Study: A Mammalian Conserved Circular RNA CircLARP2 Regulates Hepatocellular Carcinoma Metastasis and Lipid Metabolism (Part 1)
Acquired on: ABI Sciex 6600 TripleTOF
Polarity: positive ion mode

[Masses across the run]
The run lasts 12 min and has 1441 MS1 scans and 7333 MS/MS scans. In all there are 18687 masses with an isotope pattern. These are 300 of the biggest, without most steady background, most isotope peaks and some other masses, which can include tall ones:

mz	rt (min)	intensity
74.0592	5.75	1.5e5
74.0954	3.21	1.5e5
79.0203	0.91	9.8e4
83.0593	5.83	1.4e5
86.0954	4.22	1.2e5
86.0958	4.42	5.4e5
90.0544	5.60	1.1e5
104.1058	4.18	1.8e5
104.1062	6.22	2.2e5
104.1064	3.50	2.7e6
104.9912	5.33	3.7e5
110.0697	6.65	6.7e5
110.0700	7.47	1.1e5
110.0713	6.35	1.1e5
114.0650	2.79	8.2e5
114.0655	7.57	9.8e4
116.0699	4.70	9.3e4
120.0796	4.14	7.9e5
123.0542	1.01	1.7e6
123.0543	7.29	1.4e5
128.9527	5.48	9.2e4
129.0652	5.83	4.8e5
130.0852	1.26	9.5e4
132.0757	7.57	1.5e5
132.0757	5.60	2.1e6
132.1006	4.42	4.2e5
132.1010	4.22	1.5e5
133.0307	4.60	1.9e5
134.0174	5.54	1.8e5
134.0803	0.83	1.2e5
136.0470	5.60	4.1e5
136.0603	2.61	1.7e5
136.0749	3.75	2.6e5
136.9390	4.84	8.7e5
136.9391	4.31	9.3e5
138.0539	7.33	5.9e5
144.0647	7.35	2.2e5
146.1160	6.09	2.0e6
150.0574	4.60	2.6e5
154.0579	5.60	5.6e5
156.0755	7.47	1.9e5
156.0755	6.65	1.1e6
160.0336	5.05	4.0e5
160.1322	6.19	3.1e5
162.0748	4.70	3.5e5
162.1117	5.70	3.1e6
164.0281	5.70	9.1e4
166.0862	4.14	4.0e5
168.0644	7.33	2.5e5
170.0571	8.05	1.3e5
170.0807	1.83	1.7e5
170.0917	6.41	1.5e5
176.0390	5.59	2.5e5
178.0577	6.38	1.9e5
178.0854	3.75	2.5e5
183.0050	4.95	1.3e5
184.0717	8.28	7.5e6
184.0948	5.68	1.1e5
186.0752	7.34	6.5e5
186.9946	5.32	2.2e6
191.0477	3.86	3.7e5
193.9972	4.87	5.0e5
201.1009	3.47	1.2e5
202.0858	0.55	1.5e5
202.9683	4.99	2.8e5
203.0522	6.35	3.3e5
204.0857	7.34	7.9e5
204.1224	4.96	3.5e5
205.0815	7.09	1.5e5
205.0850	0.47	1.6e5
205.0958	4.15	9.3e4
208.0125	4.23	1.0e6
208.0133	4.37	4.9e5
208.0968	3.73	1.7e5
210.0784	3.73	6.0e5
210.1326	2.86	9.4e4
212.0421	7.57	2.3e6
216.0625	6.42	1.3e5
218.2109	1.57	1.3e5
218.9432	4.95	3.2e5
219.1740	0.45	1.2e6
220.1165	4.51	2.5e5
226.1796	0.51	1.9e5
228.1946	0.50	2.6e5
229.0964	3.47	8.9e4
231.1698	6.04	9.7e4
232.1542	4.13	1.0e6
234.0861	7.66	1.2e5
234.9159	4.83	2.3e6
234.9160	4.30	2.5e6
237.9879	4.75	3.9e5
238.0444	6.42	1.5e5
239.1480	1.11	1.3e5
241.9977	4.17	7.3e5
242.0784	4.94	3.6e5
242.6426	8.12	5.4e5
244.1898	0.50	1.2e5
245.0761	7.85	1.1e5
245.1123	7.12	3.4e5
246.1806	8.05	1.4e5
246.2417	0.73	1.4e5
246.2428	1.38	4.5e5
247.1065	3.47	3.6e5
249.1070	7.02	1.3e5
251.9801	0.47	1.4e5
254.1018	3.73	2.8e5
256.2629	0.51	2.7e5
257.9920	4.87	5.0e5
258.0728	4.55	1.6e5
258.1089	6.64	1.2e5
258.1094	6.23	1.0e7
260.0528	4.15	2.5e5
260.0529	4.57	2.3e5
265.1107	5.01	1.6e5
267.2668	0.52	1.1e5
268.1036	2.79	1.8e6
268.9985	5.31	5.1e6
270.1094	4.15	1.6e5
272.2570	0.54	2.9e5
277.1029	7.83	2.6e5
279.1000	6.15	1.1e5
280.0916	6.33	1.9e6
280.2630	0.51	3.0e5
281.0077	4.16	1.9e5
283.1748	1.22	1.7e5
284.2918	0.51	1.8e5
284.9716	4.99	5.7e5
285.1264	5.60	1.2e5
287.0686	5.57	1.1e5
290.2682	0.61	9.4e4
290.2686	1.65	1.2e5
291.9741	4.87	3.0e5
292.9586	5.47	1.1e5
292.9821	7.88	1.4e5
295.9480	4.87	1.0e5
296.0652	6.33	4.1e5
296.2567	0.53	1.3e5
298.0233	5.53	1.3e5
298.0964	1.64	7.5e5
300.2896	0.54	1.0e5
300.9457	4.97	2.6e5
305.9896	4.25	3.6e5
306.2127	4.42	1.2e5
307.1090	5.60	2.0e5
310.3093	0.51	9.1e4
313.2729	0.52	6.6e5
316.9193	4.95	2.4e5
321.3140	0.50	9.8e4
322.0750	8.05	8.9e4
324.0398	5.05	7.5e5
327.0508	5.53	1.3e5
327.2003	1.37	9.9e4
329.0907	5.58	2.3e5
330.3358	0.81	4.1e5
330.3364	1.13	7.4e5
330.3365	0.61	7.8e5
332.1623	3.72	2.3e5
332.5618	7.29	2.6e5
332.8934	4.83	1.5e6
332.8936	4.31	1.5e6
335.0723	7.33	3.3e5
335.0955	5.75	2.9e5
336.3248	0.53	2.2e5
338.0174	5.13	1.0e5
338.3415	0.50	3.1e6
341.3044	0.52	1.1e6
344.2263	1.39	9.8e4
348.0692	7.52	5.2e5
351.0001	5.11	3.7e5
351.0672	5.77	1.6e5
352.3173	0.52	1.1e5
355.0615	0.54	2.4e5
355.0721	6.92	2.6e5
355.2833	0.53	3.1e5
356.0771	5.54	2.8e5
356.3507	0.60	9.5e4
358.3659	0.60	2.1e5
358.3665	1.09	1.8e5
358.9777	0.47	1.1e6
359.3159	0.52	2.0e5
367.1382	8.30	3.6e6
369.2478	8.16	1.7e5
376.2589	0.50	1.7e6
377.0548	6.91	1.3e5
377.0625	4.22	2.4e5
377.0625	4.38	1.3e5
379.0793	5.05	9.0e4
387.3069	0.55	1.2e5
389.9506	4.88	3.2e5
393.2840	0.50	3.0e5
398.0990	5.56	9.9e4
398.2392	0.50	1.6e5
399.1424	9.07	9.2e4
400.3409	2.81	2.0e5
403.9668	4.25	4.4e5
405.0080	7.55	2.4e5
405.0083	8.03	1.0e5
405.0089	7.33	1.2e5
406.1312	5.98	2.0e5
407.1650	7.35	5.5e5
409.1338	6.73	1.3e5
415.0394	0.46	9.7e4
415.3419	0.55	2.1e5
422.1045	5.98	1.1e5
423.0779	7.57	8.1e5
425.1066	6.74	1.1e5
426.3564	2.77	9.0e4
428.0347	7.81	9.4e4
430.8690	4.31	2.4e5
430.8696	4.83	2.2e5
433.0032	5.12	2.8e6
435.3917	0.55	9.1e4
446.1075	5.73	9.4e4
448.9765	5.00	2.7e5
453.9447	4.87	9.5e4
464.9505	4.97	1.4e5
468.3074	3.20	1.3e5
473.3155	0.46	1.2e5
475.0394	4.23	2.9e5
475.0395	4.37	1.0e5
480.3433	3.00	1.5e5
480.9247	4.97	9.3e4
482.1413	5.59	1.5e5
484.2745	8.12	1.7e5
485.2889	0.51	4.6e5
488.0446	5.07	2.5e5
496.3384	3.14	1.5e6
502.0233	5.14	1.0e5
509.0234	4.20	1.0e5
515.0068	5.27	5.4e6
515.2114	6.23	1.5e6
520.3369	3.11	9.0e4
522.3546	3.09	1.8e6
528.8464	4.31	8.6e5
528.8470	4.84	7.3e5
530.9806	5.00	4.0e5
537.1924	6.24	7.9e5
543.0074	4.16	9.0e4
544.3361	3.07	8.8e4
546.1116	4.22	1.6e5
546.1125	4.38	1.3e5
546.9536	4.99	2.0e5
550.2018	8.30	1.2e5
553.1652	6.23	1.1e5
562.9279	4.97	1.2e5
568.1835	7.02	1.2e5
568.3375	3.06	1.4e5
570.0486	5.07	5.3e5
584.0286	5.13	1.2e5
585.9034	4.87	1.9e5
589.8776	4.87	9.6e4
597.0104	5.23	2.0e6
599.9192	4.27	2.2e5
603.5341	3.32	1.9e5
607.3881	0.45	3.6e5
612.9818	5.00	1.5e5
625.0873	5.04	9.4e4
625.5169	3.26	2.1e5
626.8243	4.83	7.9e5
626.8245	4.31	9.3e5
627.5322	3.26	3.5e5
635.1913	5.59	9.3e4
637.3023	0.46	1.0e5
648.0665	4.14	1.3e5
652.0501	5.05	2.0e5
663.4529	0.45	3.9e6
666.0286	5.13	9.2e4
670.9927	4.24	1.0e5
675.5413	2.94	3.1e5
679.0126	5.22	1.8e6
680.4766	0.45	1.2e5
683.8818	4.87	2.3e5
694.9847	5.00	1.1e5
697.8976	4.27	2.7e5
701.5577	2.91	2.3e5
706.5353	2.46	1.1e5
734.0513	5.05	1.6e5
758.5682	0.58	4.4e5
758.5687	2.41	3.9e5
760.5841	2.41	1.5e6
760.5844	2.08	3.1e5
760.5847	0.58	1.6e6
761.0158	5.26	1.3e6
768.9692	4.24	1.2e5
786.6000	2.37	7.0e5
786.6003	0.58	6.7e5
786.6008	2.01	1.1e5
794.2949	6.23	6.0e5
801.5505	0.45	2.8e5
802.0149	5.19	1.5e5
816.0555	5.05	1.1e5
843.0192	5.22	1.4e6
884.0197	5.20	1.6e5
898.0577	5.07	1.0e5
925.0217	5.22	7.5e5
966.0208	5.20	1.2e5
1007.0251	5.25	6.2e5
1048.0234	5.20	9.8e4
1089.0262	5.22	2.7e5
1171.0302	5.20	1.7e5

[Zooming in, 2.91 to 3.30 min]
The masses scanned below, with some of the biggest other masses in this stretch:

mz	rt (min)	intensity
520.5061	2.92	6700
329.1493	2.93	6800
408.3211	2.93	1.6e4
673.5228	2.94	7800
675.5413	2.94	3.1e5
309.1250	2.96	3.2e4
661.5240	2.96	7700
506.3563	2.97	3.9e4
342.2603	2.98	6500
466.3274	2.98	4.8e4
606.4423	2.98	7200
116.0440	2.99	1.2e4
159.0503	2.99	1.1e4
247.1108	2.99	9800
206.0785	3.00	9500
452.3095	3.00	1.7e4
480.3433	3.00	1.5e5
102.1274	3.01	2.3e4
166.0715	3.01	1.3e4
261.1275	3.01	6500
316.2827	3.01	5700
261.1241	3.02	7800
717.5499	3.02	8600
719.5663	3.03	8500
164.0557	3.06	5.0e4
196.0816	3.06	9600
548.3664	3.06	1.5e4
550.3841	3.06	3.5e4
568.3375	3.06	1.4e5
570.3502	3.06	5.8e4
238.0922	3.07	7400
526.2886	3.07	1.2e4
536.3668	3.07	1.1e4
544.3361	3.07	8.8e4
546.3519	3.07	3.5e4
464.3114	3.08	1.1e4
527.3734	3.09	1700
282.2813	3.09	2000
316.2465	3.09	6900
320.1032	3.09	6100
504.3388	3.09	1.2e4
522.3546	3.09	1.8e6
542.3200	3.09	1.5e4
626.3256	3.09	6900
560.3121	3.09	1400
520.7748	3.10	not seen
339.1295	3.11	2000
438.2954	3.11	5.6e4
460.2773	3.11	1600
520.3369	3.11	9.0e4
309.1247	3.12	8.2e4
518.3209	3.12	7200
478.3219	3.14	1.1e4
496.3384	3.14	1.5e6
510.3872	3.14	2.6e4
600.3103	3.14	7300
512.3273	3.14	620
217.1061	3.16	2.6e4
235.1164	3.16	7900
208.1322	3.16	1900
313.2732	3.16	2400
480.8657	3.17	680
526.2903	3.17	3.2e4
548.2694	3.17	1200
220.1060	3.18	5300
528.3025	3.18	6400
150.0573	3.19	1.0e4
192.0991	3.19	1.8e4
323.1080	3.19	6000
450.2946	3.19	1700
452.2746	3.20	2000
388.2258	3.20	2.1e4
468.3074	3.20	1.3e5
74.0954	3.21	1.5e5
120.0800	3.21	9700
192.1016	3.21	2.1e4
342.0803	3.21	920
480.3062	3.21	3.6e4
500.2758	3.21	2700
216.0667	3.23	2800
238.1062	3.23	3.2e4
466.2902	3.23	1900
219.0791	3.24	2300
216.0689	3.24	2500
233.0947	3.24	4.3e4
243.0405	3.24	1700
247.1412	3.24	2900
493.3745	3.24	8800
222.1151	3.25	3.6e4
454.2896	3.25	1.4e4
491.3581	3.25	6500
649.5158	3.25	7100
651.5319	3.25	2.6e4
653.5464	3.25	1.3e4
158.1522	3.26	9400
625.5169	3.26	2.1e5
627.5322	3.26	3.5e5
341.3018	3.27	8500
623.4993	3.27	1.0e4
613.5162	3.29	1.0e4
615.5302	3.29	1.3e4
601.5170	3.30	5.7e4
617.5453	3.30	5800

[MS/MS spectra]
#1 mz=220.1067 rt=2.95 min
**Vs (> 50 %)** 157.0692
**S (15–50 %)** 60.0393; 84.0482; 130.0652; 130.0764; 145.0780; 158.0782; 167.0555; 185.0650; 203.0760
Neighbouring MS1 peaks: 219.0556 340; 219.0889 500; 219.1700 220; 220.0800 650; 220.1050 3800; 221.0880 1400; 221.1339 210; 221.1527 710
Fragments with one fitting formula: 130.0652 C9H8N+. Possible markers: 130.0652 (indole methylene).

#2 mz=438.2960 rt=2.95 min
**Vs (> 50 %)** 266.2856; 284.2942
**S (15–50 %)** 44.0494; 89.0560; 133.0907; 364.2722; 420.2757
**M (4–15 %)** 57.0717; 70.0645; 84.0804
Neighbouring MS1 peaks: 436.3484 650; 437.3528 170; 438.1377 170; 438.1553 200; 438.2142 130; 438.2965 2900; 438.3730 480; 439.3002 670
Probably LPE O-16:1, C21H44NO6P, as [M+H]+.

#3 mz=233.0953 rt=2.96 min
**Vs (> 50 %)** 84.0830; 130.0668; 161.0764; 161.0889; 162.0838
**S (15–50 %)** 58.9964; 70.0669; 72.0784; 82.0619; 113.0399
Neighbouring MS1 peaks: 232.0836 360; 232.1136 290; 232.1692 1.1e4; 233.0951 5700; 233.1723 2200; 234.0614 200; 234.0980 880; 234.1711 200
Best ion formula, uncertain: C9H17N2O3S+. This scan alone may not settle the call.

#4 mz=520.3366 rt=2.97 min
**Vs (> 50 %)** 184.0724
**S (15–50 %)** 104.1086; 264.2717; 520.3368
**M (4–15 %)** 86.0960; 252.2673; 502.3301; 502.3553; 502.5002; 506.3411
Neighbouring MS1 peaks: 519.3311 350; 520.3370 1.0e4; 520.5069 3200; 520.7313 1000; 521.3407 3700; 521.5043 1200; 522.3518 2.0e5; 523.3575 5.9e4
Likely formula C26H50NO7P ([M+H]+, ion C26H51NO7P+). This scan alone may not settle the call.

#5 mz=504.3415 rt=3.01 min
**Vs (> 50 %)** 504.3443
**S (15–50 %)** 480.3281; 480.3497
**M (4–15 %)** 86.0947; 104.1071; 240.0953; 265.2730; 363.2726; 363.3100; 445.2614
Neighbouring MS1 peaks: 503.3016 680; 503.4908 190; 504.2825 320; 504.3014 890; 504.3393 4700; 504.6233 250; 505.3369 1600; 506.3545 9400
Best ion formula, uncertain: C26H51NO6P+. This ion alone may not settle the call.

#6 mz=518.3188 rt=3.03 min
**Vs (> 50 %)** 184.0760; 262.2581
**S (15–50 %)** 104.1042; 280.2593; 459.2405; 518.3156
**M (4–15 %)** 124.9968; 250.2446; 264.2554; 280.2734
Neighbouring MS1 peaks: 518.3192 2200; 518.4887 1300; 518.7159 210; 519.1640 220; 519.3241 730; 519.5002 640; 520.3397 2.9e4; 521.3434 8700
Best ion formula, uncertain: C26H49NO7P+. This scan alone may not settle the call. The spectrum may be mixed.

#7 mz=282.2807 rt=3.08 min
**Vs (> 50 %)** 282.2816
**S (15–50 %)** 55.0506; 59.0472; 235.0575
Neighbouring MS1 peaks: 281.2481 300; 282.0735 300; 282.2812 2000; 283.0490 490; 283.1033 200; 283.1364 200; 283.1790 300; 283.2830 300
Best ion formula, uncertain: C18H36NO+. May be an in-source fragment.

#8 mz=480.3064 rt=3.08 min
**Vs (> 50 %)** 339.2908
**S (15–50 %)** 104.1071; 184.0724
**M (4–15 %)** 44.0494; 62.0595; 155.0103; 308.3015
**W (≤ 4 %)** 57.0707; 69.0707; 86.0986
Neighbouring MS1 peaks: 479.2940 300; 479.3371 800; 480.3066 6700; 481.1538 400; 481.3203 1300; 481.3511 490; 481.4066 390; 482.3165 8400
The ion is C23H47NO7P+. Class: Glycerophospholipids.

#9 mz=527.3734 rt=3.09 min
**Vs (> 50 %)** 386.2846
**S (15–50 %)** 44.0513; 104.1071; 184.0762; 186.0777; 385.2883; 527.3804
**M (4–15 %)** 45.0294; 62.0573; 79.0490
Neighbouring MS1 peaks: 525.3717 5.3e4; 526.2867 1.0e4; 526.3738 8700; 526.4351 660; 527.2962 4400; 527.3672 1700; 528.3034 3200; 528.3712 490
Fragments with one fitting formula: 104.1071 C5H14NO+. Possible markers: 104.1071 (choline).

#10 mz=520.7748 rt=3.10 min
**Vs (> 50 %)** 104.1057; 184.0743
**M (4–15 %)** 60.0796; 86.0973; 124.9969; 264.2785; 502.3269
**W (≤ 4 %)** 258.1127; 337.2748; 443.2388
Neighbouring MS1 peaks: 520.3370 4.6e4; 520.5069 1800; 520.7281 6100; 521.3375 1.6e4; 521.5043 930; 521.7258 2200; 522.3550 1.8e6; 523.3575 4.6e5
Fragments with one fitting formula: 104.1057 C5H14NO+, 86.0973 C5H12N+, 60.0796 C3H10N+. Possible markers: 104.1057 (choline).

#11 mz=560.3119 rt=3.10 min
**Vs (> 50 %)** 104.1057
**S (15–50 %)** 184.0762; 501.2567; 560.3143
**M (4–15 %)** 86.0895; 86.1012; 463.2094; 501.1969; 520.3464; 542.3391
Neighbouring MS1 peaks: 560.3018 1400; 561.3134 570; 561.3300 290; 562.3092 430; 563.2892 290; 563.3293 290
Probably LPC 18:1, C26H52NO7P, as [M+K]+. This ion alone may not settle the call.

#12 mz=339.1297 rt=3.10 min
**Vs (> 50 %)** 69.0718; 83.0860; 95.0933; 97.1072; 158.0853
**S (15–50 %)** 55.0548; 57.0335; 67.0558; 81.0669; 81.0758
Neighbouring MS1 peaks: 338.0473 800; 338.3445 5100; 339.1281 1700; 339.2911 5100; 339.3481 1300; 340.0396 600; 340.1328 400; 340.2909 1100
Fragments with one fitting formula: 83.0860 C6H11+, 57.0335 C3H5O+, 55.0548 C4H7+. The spectrum may be mixed.

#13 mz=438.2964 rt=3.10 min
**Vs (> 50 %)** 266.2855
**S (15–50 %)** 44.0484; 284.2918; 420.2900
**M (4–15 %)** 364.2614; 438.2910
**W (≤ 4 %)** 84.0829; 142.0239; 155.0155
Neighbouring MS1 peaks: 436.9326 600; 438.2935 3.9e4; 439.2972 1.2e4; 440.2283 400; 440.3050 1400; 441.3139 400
Lipid LPE O-16:1 (C21H44NO6P, [M+H]+); chains and positions are not fixed.

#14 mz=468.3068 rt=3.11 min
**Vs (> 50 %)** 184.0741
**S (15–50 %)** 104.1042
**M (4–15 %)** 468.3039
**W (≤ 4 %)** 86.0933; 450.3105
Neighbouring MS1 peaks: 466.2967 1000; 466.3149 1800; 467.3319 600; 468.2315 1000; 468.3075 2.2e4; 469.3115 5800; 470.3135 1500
The ion is C22H47NO7P+. Class: Glycerophospholipids.

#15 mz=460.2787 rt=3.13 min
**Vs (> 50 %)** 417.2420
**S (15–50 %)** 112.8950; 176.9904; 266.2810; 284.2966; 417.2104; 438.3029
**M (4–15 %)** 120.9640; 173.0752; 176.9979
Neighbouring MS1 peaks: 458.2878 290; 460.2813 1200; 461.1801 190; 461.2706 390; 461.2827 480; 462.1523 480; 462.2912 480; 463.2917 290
Elutes with scan 2, and together they fit one molecule, C21H44NO6P, as [M+H]+ there and [M+Na]+ here. That would make the ion C21H44NNaO6P+.

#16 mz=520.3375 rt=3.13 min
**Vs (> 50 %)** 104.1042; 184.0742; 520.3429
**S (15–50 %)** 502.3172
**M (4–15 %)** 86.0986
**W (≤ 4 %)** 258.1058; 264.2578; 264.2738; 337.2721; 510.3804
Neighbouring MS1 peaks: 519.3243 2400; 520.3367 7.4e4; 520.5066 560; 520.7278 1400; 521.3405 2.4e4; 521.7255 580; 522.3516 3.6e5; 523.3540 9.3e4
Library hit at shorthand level: LPC 18:2 | C26H50NO7P | [M+H]+. The chain is known only by its carbons and double bonds.

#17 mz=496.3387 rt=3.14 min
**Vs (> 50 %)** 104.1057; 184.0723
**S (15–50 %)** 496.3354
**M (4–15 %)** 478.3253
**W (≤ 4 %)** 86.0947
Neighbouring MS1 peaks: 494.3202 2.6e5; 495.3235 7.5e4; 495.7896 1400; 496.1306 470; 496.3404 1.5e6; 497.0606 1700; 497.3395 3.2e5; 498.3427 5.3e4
Fragments are those of a lysophosphatidylcholine. Mass fits LPC 16:0, C24H50NO7P, as [M+H]+. The spectrum gives chain length, not branching or attachment site.

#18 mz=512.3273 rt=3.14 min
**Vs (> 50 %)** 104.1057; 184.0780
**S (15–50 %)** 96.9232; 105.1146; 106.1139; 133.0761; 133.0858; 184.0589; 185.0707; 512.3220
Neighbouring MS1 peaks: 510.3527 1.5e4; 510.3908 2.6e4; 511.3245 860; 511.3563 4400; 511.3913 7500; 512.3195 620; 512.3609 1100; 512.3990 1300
Fragments with one fitting formula: 105.1146 C3H13N4+, 104.1057 C5H14NO+. Possible markers: 104.1057 (choline).

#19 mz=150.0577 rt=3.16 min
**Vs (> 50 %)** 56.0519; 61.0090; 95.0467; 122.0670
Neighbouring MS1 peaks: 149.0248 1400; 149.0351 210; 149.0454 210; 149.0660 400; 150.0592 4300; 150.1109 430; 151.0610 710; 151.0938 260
Best ion formula, uncertain: C5H12NO2S+. Some main peaks are unassigned, so the spectrum may be mixed.

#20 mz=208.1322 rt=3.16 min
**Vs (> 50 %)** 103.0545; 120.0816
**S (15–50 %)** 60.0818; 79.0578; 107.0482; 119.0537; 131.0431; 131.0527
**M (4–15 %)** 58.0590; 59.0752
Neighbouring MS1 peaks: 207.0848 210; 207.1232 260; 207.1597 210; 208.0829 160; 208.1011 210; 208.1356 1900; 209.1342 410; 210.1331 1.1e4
The ion is C12H18NO2+.

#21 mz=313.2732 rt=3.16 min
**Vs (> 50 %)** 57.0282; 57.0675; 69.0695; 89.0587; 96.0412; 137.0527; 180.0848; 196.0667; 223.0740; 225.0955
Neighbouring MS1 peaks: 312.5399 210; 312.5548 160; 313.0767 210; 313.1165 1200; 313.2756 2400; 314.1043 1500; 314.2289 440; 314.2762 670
Best ion formula, uncertain: C19H37O3+. This scan alone may not settle the call. Some main peaks are unassigned, so the spectrum may be mixed.

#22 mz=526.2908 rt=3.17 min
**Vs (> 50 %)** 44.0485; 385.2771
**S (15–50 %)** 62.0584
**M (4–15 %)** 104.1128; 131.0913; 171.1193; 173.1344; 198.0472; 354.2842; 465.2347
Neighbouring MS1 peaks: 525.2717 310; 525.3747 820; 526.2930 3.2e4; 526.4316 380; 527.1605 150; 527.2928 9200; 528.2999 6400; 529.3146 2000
Best ion formula, uncertain: C27H45NO7P+. Class: Glycerophospholipids.

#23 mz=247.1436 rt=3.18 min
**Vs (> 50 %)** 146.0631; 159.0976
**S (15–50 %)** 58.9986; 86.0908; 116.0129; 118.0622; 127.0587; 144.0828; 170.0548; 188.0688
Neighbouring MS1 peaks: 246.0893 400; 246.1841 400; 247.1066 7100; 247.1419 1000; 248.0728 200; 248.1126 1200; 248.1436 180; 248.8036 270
The ion is C12H24O3P+. May be an in-source fragment. Some main peaks are unassigned, so the spectrum may be mixed. The spectrum may be mixed.

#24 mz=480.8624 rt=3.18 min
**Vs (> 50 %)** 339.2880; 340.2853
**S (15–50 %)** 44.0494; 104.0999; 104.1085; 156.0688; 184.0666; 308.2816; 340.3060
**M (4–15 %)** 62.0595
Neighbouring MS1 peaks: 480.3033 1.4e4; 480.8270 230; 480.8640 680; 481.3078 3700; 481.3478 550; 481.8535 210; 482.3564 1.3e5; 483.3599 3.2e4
Fragments with one fitting formula: 62.0595 C2H8NO+, 44.0494 C2H6N+. The spectrum may be mixed.

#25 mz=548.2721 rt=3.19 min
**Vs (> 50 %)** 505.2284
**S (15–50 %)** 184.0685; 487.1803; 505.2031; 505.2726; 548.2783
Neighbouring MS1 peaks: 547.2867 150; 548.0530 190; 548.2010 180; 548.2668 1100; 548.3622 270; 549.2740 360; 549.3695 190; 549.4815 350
Probably LPE 22:6, C27H44NO7P, as [M+Na]+. This ion alone may not settle the call. The spectrum may be mixed.

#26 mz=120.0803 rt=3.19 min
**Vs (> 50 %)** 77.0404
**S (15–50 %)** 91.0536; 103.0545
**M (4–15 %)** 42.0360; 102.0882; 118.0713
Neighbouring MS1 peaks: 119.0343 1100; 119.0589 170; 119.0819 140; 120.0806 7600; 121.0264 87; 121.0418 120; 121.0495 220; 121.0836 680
The ion is C8H10N+. This scan alone may not settle the call. Some main peaks are unassigned, so the spectrum may be mixed.

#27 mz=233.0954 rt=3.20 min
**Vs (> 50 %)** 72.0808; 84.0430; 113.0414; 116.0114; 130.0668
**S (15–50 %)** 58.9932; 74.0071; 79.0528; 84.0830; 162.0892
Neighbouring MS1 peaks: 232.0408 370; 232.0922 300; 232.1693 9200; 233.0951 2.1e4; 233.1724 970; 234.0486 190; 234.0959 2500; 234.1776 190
Likely formula C9H16N2O3S ([M+H]+, ion C9H17N2O3S+). Class: Carboxylic acids and derivatives.
Chance of each structure for C9H16N2O3S [M+H]+: CCCC1NC(C(=O)NCC(=O)O)CS1 (in silico) (11%); CC(C)C1NC(C(=O)NCC(=O)O)CS1 (in silico) (4%); something else (85%)

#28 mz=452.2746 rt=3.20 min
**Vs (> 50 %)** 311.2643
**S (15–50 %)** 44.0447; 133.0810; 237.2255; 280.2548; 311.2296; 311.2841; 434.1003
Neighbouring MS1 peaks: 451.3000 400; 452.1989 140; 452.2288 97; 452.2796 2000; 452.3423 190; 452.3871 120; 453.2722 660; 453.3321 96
Best ion formula, uncertain: C21H43NO7P+.

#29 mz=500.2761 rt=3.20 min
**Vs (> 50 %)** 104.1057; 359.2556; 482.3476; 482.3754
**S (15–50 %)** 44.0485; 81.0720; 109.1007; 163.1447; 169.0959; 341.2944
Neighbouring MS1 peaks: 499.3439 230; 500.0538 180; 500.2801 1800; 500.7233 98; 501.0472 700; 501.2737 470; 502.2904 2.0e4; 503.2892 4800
Best ion formula, uncertain: C23H44NNaO7P+. This ion alone may not settle the call. Some main peaks are unassigned, so the spectrum may be mixed.

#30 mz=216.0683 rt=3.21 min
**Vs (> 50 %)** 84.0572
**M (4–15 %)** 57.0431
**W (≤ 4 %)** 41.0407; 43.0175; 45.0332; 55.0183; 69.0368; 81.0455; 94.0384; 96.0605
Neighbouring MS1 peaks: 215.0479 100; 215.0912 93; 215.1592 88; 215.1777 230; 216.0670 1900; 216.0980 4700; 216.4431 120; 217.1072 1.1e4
Comes out with scan 27, and together they fit one molecule, C9H16N2O3S, as [M+H]+ there and [M+H-NH3]+ here. So this ion is probably C9H14NO3S+.

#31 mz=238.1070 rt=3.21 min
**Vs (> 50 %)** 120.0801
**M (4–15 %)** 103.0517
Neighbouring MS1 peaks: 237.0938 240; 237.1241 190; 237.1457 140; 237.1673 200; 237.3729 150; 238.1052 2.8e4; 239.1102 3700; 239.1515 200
Likely formula C12H15NO4 ([M+H]+, ion C12H16NO4+). Class: Carboxylic acids and derivatives.
Chance of each structure for C12H15NO4 [M+H]+: N-lactoyl-phenylalanine, CC(O)C(=O)NC(Cc1ccccc1)C(=O)O (6%); 2-[(2S)-2-amino-3-phenylpropanoyl]oxypropanoic acid, CC(OC(=O)C(N)Cc1ccccc1)C(=O)O (4%); something else (90%)

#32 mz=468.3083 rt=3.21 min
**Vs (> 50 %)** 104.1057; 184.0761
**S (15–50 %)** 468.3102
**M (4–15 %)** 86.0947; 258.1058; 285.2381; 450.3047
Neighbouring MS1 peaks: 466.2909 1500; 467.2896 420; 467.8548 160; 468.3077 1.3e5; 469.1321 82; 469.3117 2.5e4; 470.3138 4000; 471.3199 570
LPC 14:0, C22H47NO7P, [M]+ (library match).

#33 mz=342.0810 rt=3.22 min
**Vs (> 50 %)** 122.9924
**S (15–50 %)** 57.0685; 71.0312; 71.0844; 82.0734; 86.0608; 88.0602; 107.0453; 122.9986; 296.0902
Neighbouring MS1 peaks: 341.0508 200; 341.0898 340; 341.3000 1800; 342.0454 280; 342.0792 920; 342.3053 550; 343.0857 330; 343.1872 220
Fragments with one fitting formula: 86.0608 C4H8NO+, 71.0844 C5H11+, 57.0685 C4H9+. The spectrum may be mixed.

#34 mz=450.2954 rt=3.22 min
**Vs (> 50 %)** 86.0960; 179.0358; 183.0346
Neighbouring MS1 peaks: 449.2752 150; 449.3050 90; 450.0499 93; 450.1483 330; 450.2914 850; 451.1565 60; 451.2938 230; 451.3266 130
Tentatively the lipid LPC 14:0 (C22H46NO7P, [M+H-H2O]+).

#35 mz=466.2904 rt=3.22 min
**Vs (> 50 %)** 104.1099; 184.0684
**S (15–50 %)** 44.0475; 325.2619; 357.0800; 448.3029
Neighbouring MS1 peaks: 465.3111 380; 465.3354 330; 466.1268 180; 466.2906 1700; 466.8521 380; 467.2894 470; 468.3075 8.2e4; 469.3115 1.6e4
Best ion formula, uncertain: C22H45NO7P+. Some main peaks are unassigned, so the spectrum may be mixed.

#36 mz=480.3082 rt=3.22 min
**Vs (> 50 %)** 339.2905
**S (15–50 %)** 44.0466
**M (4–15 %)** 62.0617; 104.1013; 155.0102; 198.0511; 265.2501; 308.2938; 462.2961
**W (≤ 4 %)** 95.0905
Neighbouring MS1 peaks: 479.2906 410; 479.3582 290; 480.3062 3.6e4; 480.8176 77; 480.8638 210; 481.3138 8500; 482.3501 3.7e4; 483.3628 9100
LPE 18:1, C23H46NO7P, [M+H]+; lysophosphatidylethanolamine by its class-specific fragments.

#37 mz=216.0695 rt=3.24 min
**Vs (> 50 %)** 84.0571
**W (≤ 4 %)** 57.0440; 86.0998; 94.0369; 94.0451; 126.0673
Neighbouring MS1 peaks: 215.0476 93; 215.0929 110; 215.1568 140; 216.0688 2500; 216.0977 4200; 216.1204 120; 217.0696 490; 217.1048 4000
Appears at about the same time as scan 27, and together they fit one molecule, C9H16N2O3S, as [M+H]+ there and [M+H-NH3]+ here. The ion is then C9H14NO3S+.

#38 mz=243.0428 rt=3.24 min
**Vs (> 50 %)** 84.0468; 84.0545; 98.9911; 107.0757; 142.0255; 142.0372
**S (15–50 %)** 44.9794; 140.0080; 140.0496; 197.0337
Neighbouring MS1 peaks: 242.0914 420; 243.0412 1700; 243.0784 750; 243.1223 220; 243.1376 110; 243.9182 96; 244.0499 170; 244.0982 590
Candidate ion formulas, none certain: C9H11N2O4S+, score 0.25.

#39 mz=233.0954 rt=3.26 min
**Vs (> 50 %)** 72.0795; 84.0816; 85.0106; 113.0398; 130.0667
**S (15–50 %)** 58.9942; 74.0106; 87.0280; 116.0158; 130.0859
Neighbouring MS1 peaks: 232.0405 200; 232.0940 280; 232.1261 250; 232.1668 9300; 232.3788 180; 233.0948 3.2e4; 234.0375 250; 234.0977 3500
Likely formula C9H16N2O3S ([M+H]+, ion C9H17N2O3S+). Class: Carboxylic acids and derivatives.
Chance of each structure for C9H16N2O3S [M+H]+: CCCC1NC(C(=O)NCC(=O)O)CS1 (in silico) (11%); CC(C)C1NC(C(=O)NCC(=O)O)CS1 (in silico) (4%); something else (85%)

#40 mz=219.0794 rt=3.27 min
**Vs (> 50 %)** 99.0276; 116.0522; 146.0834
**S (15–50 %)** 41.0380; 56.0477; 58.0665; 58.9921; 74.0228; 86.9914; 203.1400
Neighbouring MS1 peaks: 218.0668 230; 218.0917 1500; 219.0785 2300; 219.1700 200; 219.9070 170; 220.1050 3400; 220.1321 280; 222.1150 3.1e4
Likely formula C8H14N2O3S ([M+H]+, ion C8H15N2O3S+). Class: Carboxylic acids and derivatives. This scan alone may not settle the call.
Chance of each structure for C8H14N2O3S [M+H]+: CC1(C)NC(C(=O)NCC(=O)O)CS1 (in silico) (10%); CCC1NC(C(=O)NCC(=O)O)CS1 (in silico) (6%); C=CCSCC(N)C(=O)NCC(=O)O (in silico) (3%); something else (81%)

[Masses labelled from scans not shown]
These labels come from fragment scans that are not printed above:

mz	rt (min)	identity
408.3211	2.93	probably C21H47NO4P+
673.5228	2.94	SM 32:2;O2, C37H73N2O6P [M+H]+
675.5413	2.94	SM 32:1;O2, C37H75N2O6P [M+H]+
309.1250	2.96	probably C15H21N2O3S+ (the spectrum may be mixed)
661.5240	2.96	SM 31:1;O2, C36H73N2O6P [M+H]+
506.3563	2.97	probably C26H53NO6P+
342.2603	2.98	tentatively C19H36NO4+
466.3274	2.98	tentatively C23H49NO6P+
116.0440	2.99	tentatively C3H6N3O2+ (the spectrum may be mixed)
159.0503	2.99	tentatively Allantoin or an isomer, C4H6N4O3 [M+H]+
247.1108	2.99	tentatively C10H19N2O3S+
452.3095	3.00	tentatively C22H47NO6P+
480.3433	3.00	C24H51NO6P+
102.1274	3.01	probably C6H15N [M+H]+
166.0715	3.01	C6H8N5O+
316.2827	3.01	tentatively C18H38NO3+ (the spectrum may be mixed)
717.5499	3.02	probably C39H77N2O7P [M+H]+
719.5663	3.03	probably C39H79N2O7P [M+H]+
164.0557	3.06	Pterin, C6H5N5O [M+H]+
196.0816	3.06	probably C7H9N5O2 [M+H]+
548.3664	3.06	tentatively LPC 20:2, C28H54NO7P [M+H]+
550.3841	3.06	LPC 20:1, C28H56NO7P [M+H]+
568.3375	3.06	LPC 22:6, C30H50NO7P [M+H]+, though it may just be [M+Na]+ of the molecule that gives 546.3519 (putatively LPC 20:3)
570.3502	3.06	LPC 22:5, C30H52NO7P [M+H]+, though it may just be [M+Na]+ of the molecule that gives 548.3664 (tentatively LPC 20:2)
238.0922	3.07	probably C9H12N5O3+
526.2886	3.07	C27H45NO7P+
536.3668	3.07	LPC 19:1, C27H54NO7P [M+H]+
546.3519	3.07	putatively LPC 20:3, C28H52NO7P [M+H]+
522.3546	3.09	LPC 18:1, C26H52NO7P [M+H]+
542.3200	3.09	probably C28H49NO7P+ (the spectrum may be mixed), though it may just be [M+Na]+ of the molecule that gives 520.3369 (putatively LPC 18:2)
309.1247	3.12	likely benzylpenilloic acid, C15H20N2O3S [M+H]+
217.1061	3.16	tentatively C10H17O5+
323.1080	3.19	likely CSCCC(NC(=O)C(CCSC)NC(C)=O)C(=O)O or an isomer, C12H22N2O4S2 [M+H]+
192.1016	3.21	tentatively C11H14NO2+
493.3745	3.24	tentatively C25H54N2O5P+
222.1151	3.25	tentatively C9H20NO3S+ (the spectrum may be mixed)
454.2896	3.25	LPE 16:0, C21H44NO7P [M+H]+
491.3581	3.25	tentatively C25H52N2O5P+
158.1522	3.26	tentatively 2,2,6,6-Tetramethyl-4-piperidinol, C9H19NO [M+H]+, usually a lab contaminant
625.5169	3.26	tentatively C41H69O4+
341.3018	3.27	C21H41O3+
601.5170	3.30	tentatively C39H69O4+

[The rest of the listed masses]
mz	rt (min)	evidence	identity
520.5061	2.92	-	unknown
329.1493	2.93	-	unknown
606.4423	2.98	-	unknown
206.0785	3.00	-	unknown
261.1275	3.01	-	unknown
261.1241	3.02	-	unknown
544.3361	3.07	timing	probably [M+Na]+ of the molecule that gives 522.3546 (LPC 18:1)
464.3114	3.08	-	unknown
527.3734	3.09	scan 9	unknown
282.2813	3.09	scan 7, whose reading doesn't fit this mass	unknown
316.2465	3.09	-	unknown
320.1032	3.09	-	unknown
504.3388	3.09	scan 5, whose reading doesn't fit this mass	unknown
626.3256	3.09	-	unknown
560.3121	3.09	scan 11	likely LPC 18:1, C26H52NO7P [M+K]+
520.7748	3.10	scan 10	unknown
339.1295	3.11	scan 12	unknown
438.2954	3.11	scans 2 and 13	likely LPE O-16:1, C21H44NO6P [M+H]+
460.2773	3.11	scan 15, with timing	probably [M+Na]+ of the molecule that gives 438.2954 (likely LPE O-16:1)
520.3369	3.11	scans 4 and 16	putatively LPC 18:2, C26H50NO7P [M+H]+
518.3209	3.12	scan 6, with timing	tentatively C26H49NO7P+ (the spectrum may be mixed), though it may just be [M+Na]+ of the molecule that gives 496.3384 (LPC 16:0)
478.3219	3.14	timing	probably an in-source fragment of the molecule that gives 496.3384 (LPC 16:0)
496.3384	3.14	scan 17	LPC 16:0, C24H50NO7P [M+H]+
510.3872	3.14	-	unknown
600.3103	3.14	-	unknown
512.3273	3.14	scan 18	unknown
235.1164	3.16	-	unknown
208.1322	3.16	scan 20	C12H18NO2+
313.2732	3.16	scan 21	tentatively C19H37O3+ (the spectrum may be mixed)
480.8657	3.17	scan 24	unknown
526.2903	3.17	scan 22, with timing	probably [M+H]+ of the molecule that gives 548.2694 (likely LPE 22:6)
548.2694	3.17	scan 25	likely LPE 22:6, C27H44NO7P [M+Na]+ (the spectrum may be mixed)
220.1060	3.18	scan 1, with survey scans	probably an isotope peak of 217.1061
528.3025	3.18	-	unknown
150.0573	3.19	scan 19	tentatively C5H12NO2S+ (the spectrum may be mixed)
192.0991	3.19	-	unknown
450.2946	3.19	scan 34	tentatively LPC 14:0, C22H46NO7P [M+H-H2O]+
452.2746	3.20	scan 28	tentatively C21H43NO7P+
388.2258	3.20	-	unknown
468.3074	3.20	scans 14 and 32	putatively LPC 14:0, C22H47NO7P [M]+
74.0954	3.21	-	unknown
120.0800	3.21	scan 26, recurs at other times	probably C8H10N+ (the spectrum may be mixed) (perhaps background, or a peak's tail)
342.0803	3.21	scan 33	unknown
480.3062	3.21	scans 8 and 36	LPE 18:1, C23H46NO7P [M+H]+
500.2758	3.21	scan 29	tentatively C23H44NNaO7P+ (the spectrum may be mixed)
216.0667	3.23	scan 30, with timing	probably [M+H-NH3]+ of the molecule that gives 233.0947 (C9H16N2O3S)
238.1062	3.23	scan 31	probably C12H15NO4 [M+H]+
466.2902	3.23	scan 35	tentatively C22H45NO7P+ (the spectrum may be mixed)
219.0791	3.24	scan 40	probably C8H14N2O3S [M+H]+
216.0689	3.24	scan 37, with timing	probably [M+H-NH3]+ of the molecule that gives 233.0947 (C9H16N2O3S)
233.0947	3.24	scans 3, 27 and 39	probably C9H16N2O3S [M+H]+
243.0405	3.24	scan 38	unknown
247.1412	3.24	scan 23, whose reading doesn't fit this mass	unknown
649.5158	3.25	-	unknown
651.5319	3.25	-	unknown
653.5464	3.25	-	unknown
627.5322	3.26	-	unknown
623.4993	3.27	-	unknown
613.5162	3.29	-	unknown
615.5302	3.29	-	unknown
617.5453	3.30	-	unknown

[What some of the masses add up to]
- At 3.09 min, 2 masses probably come from one molecule, LPC 18:1 (C26H52NO7P): 522.3546 [M+H]+ and 544.3361 [M+Na]+.
- At 3.11 min, 2 masses probably come from one molecule, likely LPE O-16:1 (C21H44NO6P): 438.2954 [M+H]+ and 460.2773 [M+Na]+.
- At 3.14 min, 2 masses probably come from one molecule, LPC 16:0 (C24H50NO7P): 496.3384 [M+H]+ and 478.3219 fragment.
- At 3.17 min, 2 masses probably come from one molecule, likely LPE 22:6 (C27H44NO7P): 548.2694 [M+Na]+ and 526.2903 [M+H]+.
- At 3.24 min, 3 masses probably come from one molecule, C9H16N2O3S: 233.0947 [M+H]+, 216.0667 [M+H-NH3]+ and 216.0689 [M+H-NH3]+.